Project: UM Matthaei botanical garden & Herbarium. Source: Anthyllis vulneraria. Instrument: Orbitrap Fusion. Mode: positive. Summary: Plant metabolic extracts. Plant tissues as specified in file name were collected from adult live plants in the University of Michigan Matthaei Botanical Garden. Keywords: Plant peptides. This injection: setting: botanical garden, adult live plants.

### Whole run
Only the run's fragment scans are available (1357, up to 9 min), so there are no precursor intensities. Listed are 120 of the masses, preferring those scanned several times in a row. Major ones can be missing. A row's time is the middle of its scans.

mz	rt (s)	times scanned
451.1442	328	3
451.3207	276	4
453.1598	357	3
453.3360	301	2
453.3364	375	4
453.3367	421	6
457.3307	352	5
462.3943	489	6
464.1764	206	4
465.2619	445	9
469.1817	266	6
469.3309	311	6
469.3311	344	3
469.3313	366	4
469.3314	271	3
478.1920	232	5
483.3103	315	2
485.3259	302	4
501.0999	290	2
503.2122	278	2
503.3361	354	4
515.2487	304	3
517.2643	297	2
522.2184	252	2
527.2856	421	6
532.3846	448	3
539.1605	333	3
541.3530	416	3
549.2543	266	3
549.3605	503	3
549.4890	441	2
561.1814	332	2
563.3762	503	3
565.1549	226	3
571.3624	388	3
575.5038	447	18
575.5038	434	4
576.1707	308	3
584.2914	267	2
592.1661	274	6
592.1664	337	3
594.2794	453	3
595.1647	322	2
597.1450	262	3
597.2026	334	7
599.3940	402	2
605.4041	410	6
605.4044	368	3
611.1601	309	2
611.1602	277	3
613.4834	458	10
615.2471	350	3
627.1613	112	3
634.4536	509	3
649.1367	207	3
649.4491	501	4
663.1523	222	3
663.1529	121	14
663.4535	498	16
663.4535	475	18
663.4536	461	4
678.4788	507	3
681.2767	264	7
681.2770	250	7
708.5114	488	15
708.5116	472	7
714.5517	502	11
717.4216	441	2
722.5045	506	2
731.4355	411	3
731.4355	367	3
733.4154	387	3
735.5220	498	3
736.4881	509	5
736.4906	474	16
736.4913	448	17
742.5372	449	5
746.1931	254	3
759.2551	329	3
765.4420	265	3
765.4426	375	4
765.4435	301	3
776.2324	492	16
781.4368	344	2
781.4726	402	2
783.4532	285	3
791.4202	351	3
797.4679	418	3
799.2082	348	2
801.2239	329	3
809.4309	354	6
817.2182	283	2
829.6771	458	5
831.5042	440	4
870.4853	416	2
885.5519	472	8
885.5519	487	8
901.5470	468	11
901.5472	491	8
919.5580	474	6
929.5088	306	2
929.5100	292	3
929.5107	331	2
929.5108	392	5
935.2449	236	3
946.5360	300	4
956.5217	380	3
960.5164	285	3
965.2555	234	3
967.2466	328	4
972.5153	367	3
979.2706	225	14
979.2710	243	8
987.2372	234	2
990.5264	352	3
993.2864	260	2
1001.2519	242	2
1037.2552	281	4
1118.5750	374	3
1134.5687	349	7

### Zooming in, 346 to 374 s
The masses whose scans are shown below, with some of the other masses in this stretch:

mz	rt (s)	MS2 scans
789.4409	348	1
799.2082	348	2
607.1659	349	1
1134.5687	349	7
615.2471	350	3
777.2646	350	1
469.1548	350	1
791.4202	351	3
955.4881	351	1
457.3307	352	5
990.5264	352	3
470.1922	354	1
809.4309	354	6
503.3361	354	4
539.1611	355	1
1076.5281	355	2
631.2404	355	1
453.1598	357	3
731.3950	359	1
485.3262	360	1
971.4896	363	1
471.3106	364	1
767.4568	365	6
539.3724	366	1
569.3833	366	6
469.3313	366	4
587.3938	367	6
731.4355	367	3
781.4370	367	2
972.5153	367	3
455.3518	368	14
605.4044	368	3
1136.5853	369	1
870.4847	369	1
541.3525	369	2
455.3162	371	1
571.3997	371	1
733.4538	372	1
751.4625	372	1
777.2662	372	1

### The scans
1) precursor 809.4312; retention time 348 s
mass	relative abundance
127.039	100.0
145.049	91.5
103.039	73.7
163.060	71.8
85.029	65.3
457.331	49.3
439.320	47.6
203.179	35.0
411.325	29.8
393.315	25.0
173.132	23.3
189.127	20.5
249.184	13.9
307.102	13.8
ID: Likely formula C42H64O15 ([M+H]+, ion C42H65O15+).
Peak formulas, by exact mass:
457.331 = C29H45O4+
439.320 = C29H43O3+
411.325 = C28H43O2+
393.315 = C28H41O+
307.102 = C12H19O9+
249.184 = C16H25O2+
203.179 = C15H23+
189.127 = C13H17O+
173.132 = C13H17+
163.060 = C6H11O5+
127.039 = C6H7O3+
103.039 = C4H7O3+
85.029 = C4H5O2+

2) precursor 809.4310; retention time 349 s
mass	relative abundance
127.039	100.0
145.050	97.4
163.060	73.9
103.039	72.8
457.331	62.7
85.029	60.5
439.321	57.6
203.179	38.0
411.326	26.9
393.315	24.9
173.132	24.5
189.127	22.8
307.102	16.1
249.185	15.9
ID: Likely formula C42H64O15 ([M+H]+, ion C42H65O15+).
Peak formulas, by exact mass:
457.331 = C29H45O4+
439.321 = C29H43O3+
411.326 = C28H43O2+
393.315 = C28H41O+
307.102 = C12H19O9+
249.185 = C16H25O2+
203.179 = C15H23+
189.127 = C13H17O+
173.132 = C13H17+
163.060 = C6H11O5+
127.039 = C6H7O3+
103.039 = C4H7O3+
85.029 = C4H5O2+

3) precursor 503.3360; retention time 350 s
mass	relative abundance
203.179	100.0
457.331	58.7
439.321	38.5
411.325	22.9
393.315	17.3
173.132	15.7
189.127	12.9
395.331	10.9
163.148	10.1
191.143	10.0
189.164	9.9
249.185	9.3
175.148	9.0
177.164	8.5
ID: Likely Medicagenic acid, CC1(C)CCC2(C(=O)O)CCC3(C)C(=CCC4C5(C)CC(O)C(O)C(C)(C(=O)O)C5CCC43C)C2C1 or a close isomer (C30H46O6, [M+H]+).
Peak formulas, by exact mass:
457.331 = C29H45O4+ (CH2O2 lost)
439.321 = C29H43O3+ (CH2O2 + H2O lost)
411.325 = C28H43O2+ (C2H4O4 lost)
395.331 = C28H43O+ (C2H4O5 lost)
393.315 = C28H41O+ (C2H6O5 lost)
249.185 = C16H25O2+
203.179 = C15H23+
191.143 = C13H19O+
189.164 = C14H21+
189.127 = C13H17O+
177.164 = C13H21+
175.148 = C13H19+
173.132 = C13H17+
163.148 = C12H19+
Candidates for C30H46O6 [M+H]+, with the chance of each:
Medicagenic acid, CC1(C)CCC2(C(=O)O)CCC3(C)C(=CCC4C5(C)CC(O)C(O)C(C)(C(=O)O)C5CCC43C)C2C1: 0.42
none of these: 0.58

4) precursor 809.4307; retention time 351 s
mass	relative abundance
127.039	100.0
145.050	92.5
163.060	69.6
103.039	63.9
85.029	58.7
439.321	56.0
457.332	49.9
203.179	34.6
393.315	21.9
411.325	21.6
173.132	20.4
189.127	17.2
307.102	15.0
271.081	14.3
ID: Likely formula C42H64O15 ([M+H]+, ion C42H65O15+).
Peak formulas, by exact mass:
457.332 = C29H45O4+
439.321 = C29H43O3+
411.325 = C28H43O2+
393.315 = C28H41O+
307.102 = C12H19O9+
271.081 = C12H15O7+
203.179 = C15H23+
189.127 = C13H17O+
173.132 = C13H17+
163.060 = C6H11O5+
127.039 = C6H7O3+
103.039 = C4H7O3+
85.029 = C4H5O2+

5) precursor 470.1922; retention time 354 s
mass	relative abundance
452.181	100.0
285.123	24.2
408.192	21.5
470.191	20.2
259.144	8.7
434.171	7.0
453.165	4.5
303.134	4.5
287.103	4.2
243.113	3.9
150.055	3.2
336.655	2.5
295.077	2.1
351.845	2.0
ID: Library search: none. Candidate ion formulas, none certain: C24H28N3O7+ 0.89. Top candidate: [M+H]+ of C24H27N3O7. Assuming C24H28N3O7+: fragments: 453.165 C24H25N2O7+, 452.181 C24H26N3O6+, 434.171 C24H24N3O5+, 408.192 C23H26N3O4+, 303.134 C16H19N2O4+, 287.103 C15H15N2O4+, 285.123 C16H17N2O3+, 259.144 C15H19N2O2+. Mass differences fit H2O to 452.181.

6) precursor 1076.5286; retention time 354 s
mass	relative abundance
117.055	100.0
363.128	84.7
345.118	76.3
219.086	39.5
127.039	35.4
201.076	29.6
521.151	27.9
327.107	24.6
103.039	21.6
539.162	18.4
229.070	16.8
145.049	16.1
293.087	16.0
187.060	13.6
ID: Likely formula C51H78O23 ([M+NH4]+, ion C51H82NO23+).
Peak formulas, by exact mass:
363.128 = C15H23O10+
345.118 = C15H21O9+
327.107 = C15H19O8+
293.087 = C11H17O9+
229.070 = C10H13O6+
219.086 = C9H15O6+
201.076 = C9H13O5+
187.060 = C8H11O5+
127.039 = C6H7O3+
117.055 = C5H9O3+
103.039 = C4H7O3+

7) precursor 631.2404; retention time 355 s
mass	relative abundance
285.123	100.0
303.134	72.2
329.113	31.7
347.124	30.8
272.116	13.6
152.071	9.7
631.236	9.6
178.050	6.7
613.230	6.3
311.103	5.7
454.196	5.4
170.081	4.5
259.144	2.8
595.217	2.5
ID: Likely formula C33H34N4O9 ([M+H]+, ion C33H35N4O9+). This scan alone may not settle the call.
Peak formulas, by exact mass:
631.236 = precursor
613.230 = C33H33N4O8+ (H2O lost)
454.196 = C24H28N3O6+ (C9H7NO3 lost)
347.124 = C17H19N2O6+
329.113 = C17H17N2O5+
311.103 = C17H15N2O4+
303.134 = C16H19N2O4+
285.123 = C16H17N2O3+
272.116 = C15H16N2O3+•
178.050 = C9H8NO3+
170.081 = C8H12NO3+
152.071 = C8H10NO2+

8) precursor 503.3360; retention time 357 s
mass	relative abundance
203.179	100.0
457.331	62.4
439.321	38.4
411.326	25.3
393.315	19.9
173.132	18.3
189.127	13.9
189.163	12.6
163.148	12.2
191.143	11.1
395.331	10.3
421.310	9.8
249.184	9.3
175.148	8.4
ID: Likely Medicagenic acid, CC1(C)CCC2(C(=O)O)CCC3(C)C(=CCC4C5(C)CC(O)C(O)C(C)(C(=O)O)C5CCC43C)C2C1 or a close isomer (C30H46O6, [M+H]+).
Peak formulas, by exact mass:
457.331 = C29H45O4+ (CH2O2 lost)
439.321 = C29H43O3+ (CH2O2 + H2O lost)
421.310 = C29H41O2+
411.326 = C28H43O2+ (C2H4O4 lost)
395.331 = C28H43O+ (C2H4O5 lost)
393.315 = C28H41O+ (C2H6O5 lost)
249.184 = C16H25O2+
203.179 = C15H23+
191.143 = C13H19O+
189.163 = C14H21+
189.127 = C13H17O+
175.148 = C13H19+
173.132 = C13H17+
163.148 = C12H19+
Candidates for C30H46O6 [M+H]+, with the chance of each:
Medicagenic acid, CC1(C)CCC2(C(=O)O)CCC3(C)C(=CCC4C5(C)CC(O)C(O)C(C)(C(=O)O)C5CCC43C)C2C1: 0.42
none of these: 0.58

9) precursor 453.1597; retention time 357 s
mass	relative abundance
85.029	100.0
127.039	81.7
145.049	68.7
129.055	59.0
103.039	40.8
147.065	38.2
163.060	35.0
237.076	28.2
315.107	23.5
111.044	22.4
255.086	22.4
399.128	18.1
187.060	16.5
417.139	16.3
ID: The ion is C18H29O13+.
Peak formulas, by exact mass:
417.139 = C18H25O11+ (2 H2O lost)
399.128 = C18H23O10+ (3 H2O lost)
315.107 = C14H19O8+ (C4H10O5 lost)
255.086 = C12H15O6+ (C6H14O7 lost)
237.076 = C12H13O5+
187.060 = C8H11O5+
163.060 = C6H11O5+
147.065 = C6H11O4+
129.055 = C6H9O3+
127.039 = C6H7O3+
111.044 = C6H7O2+
103.039 = C4H7O3+
85.029 = C4H5O2+

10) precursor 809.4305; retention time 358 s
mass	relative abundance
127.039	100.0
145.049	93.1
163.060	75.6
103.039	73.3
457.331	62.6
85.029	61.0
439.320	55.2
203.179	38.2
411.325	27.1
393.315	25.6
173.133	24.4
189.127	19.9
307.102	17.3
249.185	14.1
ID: Likely formula C42H64O15 ([M+H]+, ion C42H65O15+).
Peak formulas, by exact mass:
457.331 = C29H45O4+
439.320 = C29H43O3+
411.325 = C28H43O2+
393.315 = C28H41O+
307.102 = C12H19O9+
249.185 = C16H25O2+
203.179 = C15H23+
189.127 = C13H17O+
173.133 = C13H17+
163.060 = C6H11O5+
127.039 = C6H7O3+
103.039 = C4H7O3+
85.029 = C4H5O2+

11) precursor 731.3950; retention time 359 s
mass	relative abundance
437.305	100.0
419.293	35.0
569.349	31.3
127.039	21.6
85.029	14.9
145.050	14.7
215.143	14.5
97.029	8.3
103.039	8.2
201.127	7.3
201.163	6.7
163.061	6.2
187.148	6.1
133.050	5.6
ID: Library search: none. Candidate ion formulas, none certain: C38H60NaO12+ 0.11. Small ions: 103.039 C4H7O3+, 97.029 C5H5O2+, 85.029 C4H5O2+.

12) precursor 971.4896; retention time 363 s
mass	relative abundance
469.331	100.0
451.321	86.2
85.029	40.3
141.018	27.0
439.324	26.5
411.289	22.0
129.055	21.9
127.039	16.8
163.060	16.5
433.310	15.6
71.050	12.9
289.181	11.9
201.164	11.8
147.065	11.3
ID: [M+H]+ of C48H74O20; a weak lead is CC1OC(OC2C(OC3C(OC4CCC5(C)C(CCC6(C)C5CC=C5C7CC(C)(C(=O)O)CC(=O)C7(C)CCC56C)C4(C)CO)OC(C(=O)O)C(O)C3O)OC(CO)C(O)C2O)C(O)C(O)C1O or something close to it.
Peak formulas, by exact mass:
469.331 = C30H45O4+
451.321 = C30H43O3+
439.324 = C29H43O3+
433.310 = C30H41O2+
411.289 = C27H39O3+
289.181 = C18H25O3+
201.164 = C15H21+
163.060 = C6H11O5+
147.065 = C6H11O4+
141.018 = C6H5O4+
129.055 = C6H9O3+
127.039 = C6H7O3+
85.029 = C4H5O2+
71.050 = C4H7O+

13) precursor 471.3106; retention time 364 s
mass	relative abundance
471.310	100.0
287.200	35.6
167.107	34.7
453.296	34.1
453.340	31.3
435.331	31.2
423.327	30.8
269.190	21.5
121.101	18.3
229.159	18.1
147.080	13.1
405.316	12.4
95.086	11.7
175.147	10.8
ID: Ion formula probably C29H43O5+.
Peak formulas, by exact mass:
471.310 = precursor
287.200 = C19H27O2+ (C10H16O3 lost)
269.190 = C19H25O+
229.159 = C16H21O+
167.107 = C10H15O2+
147.080 = C10H11O+
121.101 = C9H13+
95.086 = C7H11+

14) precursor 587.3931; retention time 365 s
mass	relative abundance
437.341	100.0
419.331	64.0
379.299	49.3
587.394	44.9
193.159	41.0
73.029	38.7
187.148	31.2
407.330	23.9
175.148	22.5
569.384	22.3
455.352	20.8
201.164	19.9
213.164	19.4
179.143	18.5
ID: The ion is C35H55O7+. Likely class: Prenol lipids.
Peak formulas, by exact mass:
587.394 = precursor
569.384 = C35H53O6+ (H2O lost)
455.352 = C30H47O3+ (C5H8O4 lost)
437.341 = C30H45O2+ (C5H10O5 lost)
419.331 = C30H43O+ (C5H12O6 lost)
407.330 = C29H43O+ (C6H12O6 lost)
379.299 = C27H39O+
213.164 = C16H21+
201.164 = C15H21+
193.159 = C13H21O+
187.148 = C14H19+
179.143 = C12H19O+
175.148 = C13H19+
73.029 = C3H5O2+

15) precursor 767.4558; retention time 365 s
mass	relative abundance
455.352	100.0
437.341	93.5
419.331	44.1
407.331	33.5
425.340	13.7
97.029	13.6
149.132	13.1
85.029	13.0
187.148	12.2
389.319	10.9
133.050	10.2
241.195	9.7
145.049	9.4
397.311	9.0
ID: The ion is C41H67O13+. Likely class: Prenol lipids.
Peak formulas, by exact mass:
455.352 = C30H47O3+
437.341 = C30H45O2+
419.331 = C30H43O+
407.331 = C29H43O+
397.311 = C27H41O2+
389.319 = C29H41+
241.195 = C18H25+
187.148 = C14H19+
149.132 = C11H17+
133.050 = C5H9O4+
97.029 = C5H5O2+
85.029 = C4H5O2+
Candidates for C41H66O13 [M+H]+, with the chance of each:
CC1(C)CCC23COC4(C=CC5C6(C)CCC(OC7OCC(O)C(O)C7OC7OC(CO)C(O)C(O)C7O)C(C)(CO)C6CCC5(C)C4(C)CC2O)C3C1 (in silico): 0.10
none of these: 0.90

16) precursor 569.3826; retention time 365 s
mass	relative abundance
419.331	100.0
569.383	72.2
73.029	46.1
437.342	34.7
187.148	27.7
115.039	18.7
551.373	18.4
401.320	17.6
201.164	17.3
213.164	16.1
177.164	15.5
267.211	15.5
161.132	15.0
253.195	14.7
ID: [M+H-2H2O]+ of C35H56O8; a weak lead is CC1(C)CCC23COC4(C=CC5C6(C)CCC(OC7OCC(O)C(O)C7O)C(C)(CO)C6CCC5(C)C4(C)CC2O)C3C1 or something close to it. Likely class: Prenol lipids.
Peak formulas, by exact mass:
569.383 = precursor
551.373 = C35H51O5+ (H2O lost)
437.342 = C30H45O2+ (C5H8O4 lost)
419.331 = C30H43O+ (C5H10O5 lost)
401.320 = C30H41+ (C5H12O6 lost)
267.211 = C20H27+
253.195 = C19H25+
213.164 = C16H21+
201.164 = C15H21+
187.148 = C14H19+
177.164 = C13H21+
161.132 = C12H17+
115.039 = C5H7O3+
73.029 = C3H5O2+
Candidates for C35H56O8 [M+H-2H2O]+, with the chance of each:
CC1(C)CCC23COC4(C=CC5C6(C)CCC(OC7OCC(O)C(O)C7O)C(C)(CO)C6CCC5(C)C4(C)CC2O)C3C1: 0.10
none of these: 0.90

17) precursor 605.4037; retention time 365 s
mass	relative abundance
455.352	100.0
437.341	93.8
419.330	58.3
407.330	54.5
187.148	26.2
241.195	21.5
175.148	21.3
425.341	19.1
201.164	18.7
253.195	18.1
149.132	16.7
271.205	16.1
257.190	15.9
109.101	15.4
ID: [M+H]+ of C35H56O8; a weak lead is CC1(C)CCC23COC4(C=CC5C6(C)CCC(OC7OCC(O)C(O)C7O)C(C)(CO)C6CCC5(C)C4(C)CC2O)C3C1 or something close to it. Likely class: Prenol lipids.
Peak formulas, by exact mass:
455.352 = C30H47O3+ (C5H10O5 lost)
437.341 = C30H45O2+ (C5H12O6 lost)
425.341 = C29H45O2+ (C6H12O6 lost)
407.330 = C29H43O+ (C6H14O7 lost)
271.205 = C19H27O+
257.190 = C18H25O+
253.195 = C19H25+
241.195 = C18H25+
201.164 = C15H21+
187.148 = C14H19+
175.148 = C13H19+
149.132 = C11H17+
109.101 = C8H13+
Candidates for C35H56O8 [M+H]+, with the chance of each:
CC1(C)CCC23COC4(C=CC5C6(C)CCC(OC7OCC(O)C(O)C7O)C(C)(CO)C6CCC5(C)C4(C)CC2O)C3C1: 0.15
none of these: 0.85

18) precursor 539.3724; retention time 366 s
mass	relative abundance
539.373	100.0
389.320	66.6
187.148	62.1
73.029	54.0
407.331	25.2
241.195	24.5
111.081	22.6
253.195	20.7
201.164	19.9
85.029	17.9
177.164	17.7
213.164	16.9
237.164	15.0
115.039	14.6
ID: The ion is C34H51O5+.
Peak formulas, by exact mass:
539.373 = precursor
407.331 = C29H43O+ (C5H8O4 lost)
389.320 = C29H41+ (C5H10O5 lost)
253.195 = C19H25+
241.195 = C18H25+
237.164 = C18H21+
213.164 = C16H21+
201.164 = C15H21+
187.148 = C14H19+
177.164 = C13H21+
115.039 = C5H7O3+
111.081 = C7H11O+
85.029 = C4H5O2+
73.029 = C3H5O2+

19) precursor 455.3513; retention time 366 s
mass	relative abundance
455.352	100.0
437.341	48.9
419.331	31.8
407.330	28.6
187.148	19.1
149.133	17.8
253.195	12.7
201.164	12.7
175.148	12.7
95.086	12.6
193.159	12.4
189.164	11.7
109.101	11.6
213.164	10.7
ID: The ion is C30H47O3+. Possibly formed in the source.
Peak formulas, by exact mass:
455.352 = precursor
437.341 = C30H45O2+ (H2O lost)
419.331 = C30H43O+ (2 H2O lost)
407.330 = C29H43O+ (CH4O2 lost)
253.195 = C19H25+
213.164 = C16H21+
201.164 = C15H21+
193.159 = C13H21O+
189.164 = C14H21+
187.148 = C14H19+
175.148 = C13H19+
149.133 = C11H17+
109.101 = C8H13+
95.086 = C7H11+

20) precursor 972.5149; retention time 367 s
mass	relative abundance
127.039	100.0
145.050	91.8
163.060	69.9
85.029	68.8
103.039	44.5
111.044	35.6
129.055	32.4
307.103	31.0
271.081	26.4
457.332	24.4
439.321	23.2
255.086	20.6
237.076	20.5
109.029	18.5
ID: Likely formula C48H74O19 ([M+NH4]+, ion C48H78NO19+).
Peak formulas, by exact mass:
457.332 = C29H45O4+
439.321 = C29H43O3+
307.103 = C12H19O9+
271.081 = C12H15O7+
255.086 = C12H15O6+
237.076 = C12H13O5+
163.060 = C6H11O5+
129.055 = C6H9O3+
127.039 = C6H7O3+
111.044 = C6H7O2+
109.029 = C6H5O2+
103.039 = C4H7O3+
85.029 = C4H5O2+

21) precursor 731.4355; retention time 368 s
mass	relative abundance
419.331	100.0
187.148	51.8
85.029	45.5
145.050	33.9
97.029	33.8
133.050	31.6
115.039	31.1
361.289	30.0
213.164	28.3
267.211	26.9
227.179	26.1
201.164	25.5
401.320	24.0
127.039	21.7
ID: The ion is C41H63O11+.
Peak formulas, by exact mass:
419.331 = C30H43O+
401.320 = C30H41+
361.289 = C27H37+
267.211 = C20H27+
227.179 = C17H23+
213.164 = C16H21+
201.164 = C15H21+
187.148 = C14H19+
133.050 = C5H9O4+
127.039 = C6H7O3+
115.039 = C5H7O3+
97.029 = C5H5O2+
85.029 = C4H5O2+

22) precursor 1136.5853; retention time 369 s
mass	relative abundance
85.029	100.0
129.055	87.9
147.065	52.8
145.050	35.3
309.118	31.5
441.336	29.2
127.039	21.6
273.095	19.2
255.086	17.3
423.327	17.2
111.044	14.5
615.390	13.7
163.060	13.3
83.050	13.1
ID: Likely formula C54H86O24 ([M+NH4]+, ion C54H90NO24+). Likely class: Prenol lipids.
Peak formulas, by exact mass:
441.336 = C29H45O3+
423.327 = C29H43O2+
309.118 = C12H21O9+
255.086 = C12H15O6+
163.060 = C6H11O5+
147.065 = C6H11O4+
129.055 = C6H9O3+
127.039 = C6H7O3+
111.044 = C6H7O2+
85.029 = C4H5O2+
83.050 = C5H7O+

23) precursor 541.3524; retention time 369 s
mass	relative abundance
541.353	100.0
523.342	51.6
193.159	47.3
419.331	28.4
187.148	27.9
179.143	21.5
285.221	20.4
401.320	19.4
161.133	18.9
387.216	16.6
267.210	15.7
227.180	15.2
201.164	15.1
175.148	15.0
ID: Ion formula probably C33H49O6+.
Peak formulas, by exact mass:
541.353 = precursor
523.342 = C33H47O5+ (H2O lost)
419.331 = C30H43O+ (C3H6O5 lost)
401.320 = C30H41+ (C3H8O6 lost)
387.216 = C23H31O5+ (C10H18O lost)
285.221 = C20H29O+
267.210 = C20H27+
227.180 = C17H23+
201.164 = C15H21+
193.159 = C13H21O+
187.148 = C14H19+
179.143 = C12H19O+
175.148 = C13H19+
161.133 = C12H17+

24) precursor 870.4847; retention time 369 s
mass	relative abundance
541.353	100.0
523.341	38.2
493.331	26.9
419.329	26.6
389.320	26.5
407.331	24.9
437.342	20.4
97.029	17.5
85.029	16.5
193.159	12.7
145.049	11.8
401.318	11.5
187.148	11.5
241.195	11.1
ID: Likely formula C44H68O16 ([M+NH4]+, ion C44H72NO16+). Likely class: Prenol lipids.
Peak formulas, by exact mass:
541.353 = C33H49O6+
523.341 = C33H47O5+
493.331 = C32H45O4+
437.342 = C30H45O2+
407.331 = C29H43O+
389.320 = C29H41+
241.195 = C18H25+
193.159 = C13H21O+
187.148 = C14H19+
97.029 = C5H5O2+
85.029 = C4H5O2+

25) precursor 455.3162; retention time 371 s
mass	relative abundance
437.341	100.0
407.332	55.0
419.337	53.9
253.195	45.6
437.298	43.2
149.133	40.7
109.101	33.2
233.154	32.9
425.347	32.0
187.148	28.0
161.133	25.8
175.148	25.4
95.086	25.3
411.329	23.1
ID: Ion formula probably C29H43O4+.
Peak formulas, by exact mass:
253.195 = C19H25+
233.154 = C15H21O2+
187.148 = C14H19+
175.148 = C13H19+
161.133 = C12H17+
149.133 = C11H17+
109.101 = C8H13+
95.086 = C7H11+

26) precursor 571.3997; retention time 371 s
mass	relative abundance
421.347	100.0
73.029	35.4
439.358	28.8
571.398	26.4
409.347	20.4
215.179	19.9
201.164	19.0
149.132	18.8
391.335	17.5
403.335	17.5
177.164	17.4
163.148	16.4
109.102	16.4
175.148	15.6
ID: The ion is C35H55O6+.
Peak formulas, by exact mass:
571.398 = precursor
439.358 = C30H47O2+ (C5H8O4 lost)
421.347 = C30H45O+ (C5H10O5 lost)
409.347 = C29H45O+ (C6H10O5 lost)
403.335 = C30H43+ (C5H12O6 lost)
391.335 = C29H43+ (C6H12O6 lost)
215.179 = C16H23+
201.164 = C15H21+
177.164 = C13H21+
175.148 = C13H19+
163.148 = C12H19+
149.132 = C11H17+
109.102 = C8H13+
73.029 = C3H5O2+

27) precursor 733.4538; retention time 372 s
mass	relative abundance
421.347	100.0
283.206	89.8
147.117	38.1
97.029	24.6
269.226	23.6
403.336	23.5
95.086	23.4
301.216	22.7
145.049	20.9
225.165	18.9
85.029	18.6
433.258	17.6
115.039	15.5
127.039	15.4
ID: Ion formula probably C41H65O11+.
Peak formulas, by exact mass:
433.258 = C25H37O6+
421.347 = C30H45O+
403.336 = C30H43+
301.216 = C20H29O2+
283.206 = C20H27O+
269.226 = C20H29+
225.165 = C17H21+
147.117 = C11H15+
127.039 = C6H7O3+
115.039 = C5H7O3+
97.029 = C5H5O2+
95.086 = C7H11+
85.029 = C4H5O2+

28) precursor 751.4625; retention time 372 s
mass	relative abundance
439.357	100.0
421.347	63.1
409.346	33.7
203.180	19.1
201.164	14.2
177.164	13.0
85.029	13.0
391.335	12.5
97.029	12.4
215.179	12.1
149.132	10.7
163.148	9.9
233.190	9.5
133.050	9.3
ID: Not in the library, but it fragments like Cauloside C (CC1(C)CCC2(C(=O)O)CCC3(C)C(=CCC4C5(C)CCC(OC6OCC(O)C(O)C6OC6OC(CO)C(O)C(O)C6O)C(C)(CO)C5CCC43C)C2C1) offset by -15.9949 = -O. 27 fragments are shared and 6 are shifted. Ion C41H67O12+, neutral C41H66O12. The link is tentative.
Peak formulas, by exact mass:
439.357 = C30H47O2+
421.347 = C30H45O+
409.346 = C29H45O+
233.190 = C16H25O+
203.180 = C15H23+
201.164 = C15H21+
177.164 = C13H21+
163.148 = C12H19+
149.132 = C11H17+
133.050 = C5H9O4+
97.029 = C5H5O2+
85.029 = C4H5O2+

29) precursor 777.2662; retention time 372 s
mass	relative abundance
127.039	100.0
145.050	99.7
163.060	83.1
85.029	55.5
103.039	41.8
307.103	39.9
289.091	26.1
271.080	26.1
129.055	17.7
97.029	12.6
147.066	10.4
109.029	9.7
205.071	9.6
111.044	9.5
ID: Ion formula probably C30H49O23+.
Peak formulas, by exact mass:
307.103 = C12H19O9+
289.091 = C12H17O8+
205.071 = C8H13O6+
163.060 = C6H11O5+
147.066 = C6H11O4+
129.055 = C6H9O3+
127.039 = C6H7O3+
111.044 = C6H7O2+
109.029 = C6H5O2+
103.039 = C4H7O3+
97.029 = C5H5O2+
85.029 = C4H5O2+

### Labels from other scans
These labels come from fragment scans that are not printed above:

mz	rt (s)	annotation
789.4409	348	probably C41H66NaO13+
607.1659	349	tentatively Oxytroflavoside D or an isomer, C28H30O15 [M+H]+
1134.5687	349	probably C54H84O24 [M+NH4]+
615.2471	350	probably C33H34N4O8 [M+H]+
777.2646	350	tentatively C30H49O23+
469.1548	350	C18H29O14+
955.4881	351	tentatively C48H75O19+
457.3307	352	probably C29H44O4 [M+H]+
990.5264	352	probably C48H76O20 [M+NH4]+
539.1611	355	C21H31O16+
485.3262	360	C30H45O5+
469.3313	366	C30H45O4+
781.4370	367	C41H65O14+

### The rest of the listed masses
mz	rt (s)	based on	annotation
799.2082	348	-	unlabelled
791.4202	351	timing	probably [M+H-H2O]+ of the molecule that gives 809.4309 (C42H64O15)
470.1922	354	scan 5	unlabelled
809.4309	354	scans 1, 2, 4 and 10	probably C42H64O15 [M+H]+
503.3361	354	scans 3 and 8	likely Medicagenic acid or an isomer, C30H46O6 [M+H]+
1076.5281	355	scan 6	probably C51H78O23 [M+NH4]+
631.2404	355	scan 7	probably C33H34N4O9 [M+H]+
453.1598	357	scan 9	C18H29O13+
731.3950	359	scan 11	unlabelled
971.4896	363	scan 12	tentatively CC1OC(OC2C(OC3C(OC4CCC5(C)C(CCC6(C)C5CC=C5C7CC(C)(C(=O)O)CC(=O)C7(C)CCC56C)C4(C)CO)OC(C(=O)O)C(O)C3O)OC(CO)C(O)C2O)C(O)C(O)C1O or an isomer, C48H74O20 [M+H]+
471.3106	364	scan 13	tentatively C29H43O5+
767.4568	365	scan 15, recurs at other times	C41H67O13+ (perhaps background, or a peak's tail)
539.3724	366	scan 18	C34H51O5+
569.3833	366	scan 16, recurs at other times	tentatively CC1(C)CCC23COC4(C=CC5C6(C)CCC(OC7OCC(O)C(O)C7O)C(C)(CO)C6CCC5(C)C4(C)CC2O)C3C1 or an isomer, C35H56O8 [M+H-2H2O]+ (perhaps background, or a peak's tail)
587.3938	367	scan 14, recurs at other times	C35H55O7+ (perhaps background, or a peak's tail)
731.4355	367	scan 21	C41H63O11+
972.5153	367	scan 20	probably C48H74O19 [M+NH4]+
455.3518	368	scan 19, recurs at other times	C30H47O3+ (perhaps background, or a peak's tail)
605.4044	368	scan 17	tentatively CC1(C)CCC23COC4(C=CC5C6(C)CCC(OC7OCC(O)C(O)C7O)C(C)(CO)C6CCC5(C)C4(C)CC2O)C3C1 or an isomer, C35H56O8 [M+H]+
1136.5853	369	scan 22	probably C54H86O24 [M+NH4]+
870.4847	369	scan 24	probably C44H68O16 [M+NH4]+
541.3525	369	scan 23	tentatively C33H49O6+
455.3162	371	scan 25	tentatively C29H43O4+
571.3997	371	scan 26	C35H55O6+
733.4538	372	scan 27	tentatively C41H65O11+
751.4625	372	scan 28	C41H67O12+
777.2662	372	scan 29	tentatively C30H49O23+

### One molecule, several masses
- At 354 s, 2 masses probably come from one molecule, C42H64O15: 809.4309 [M+H]+ and 791.4202 [M+H-H2O]+.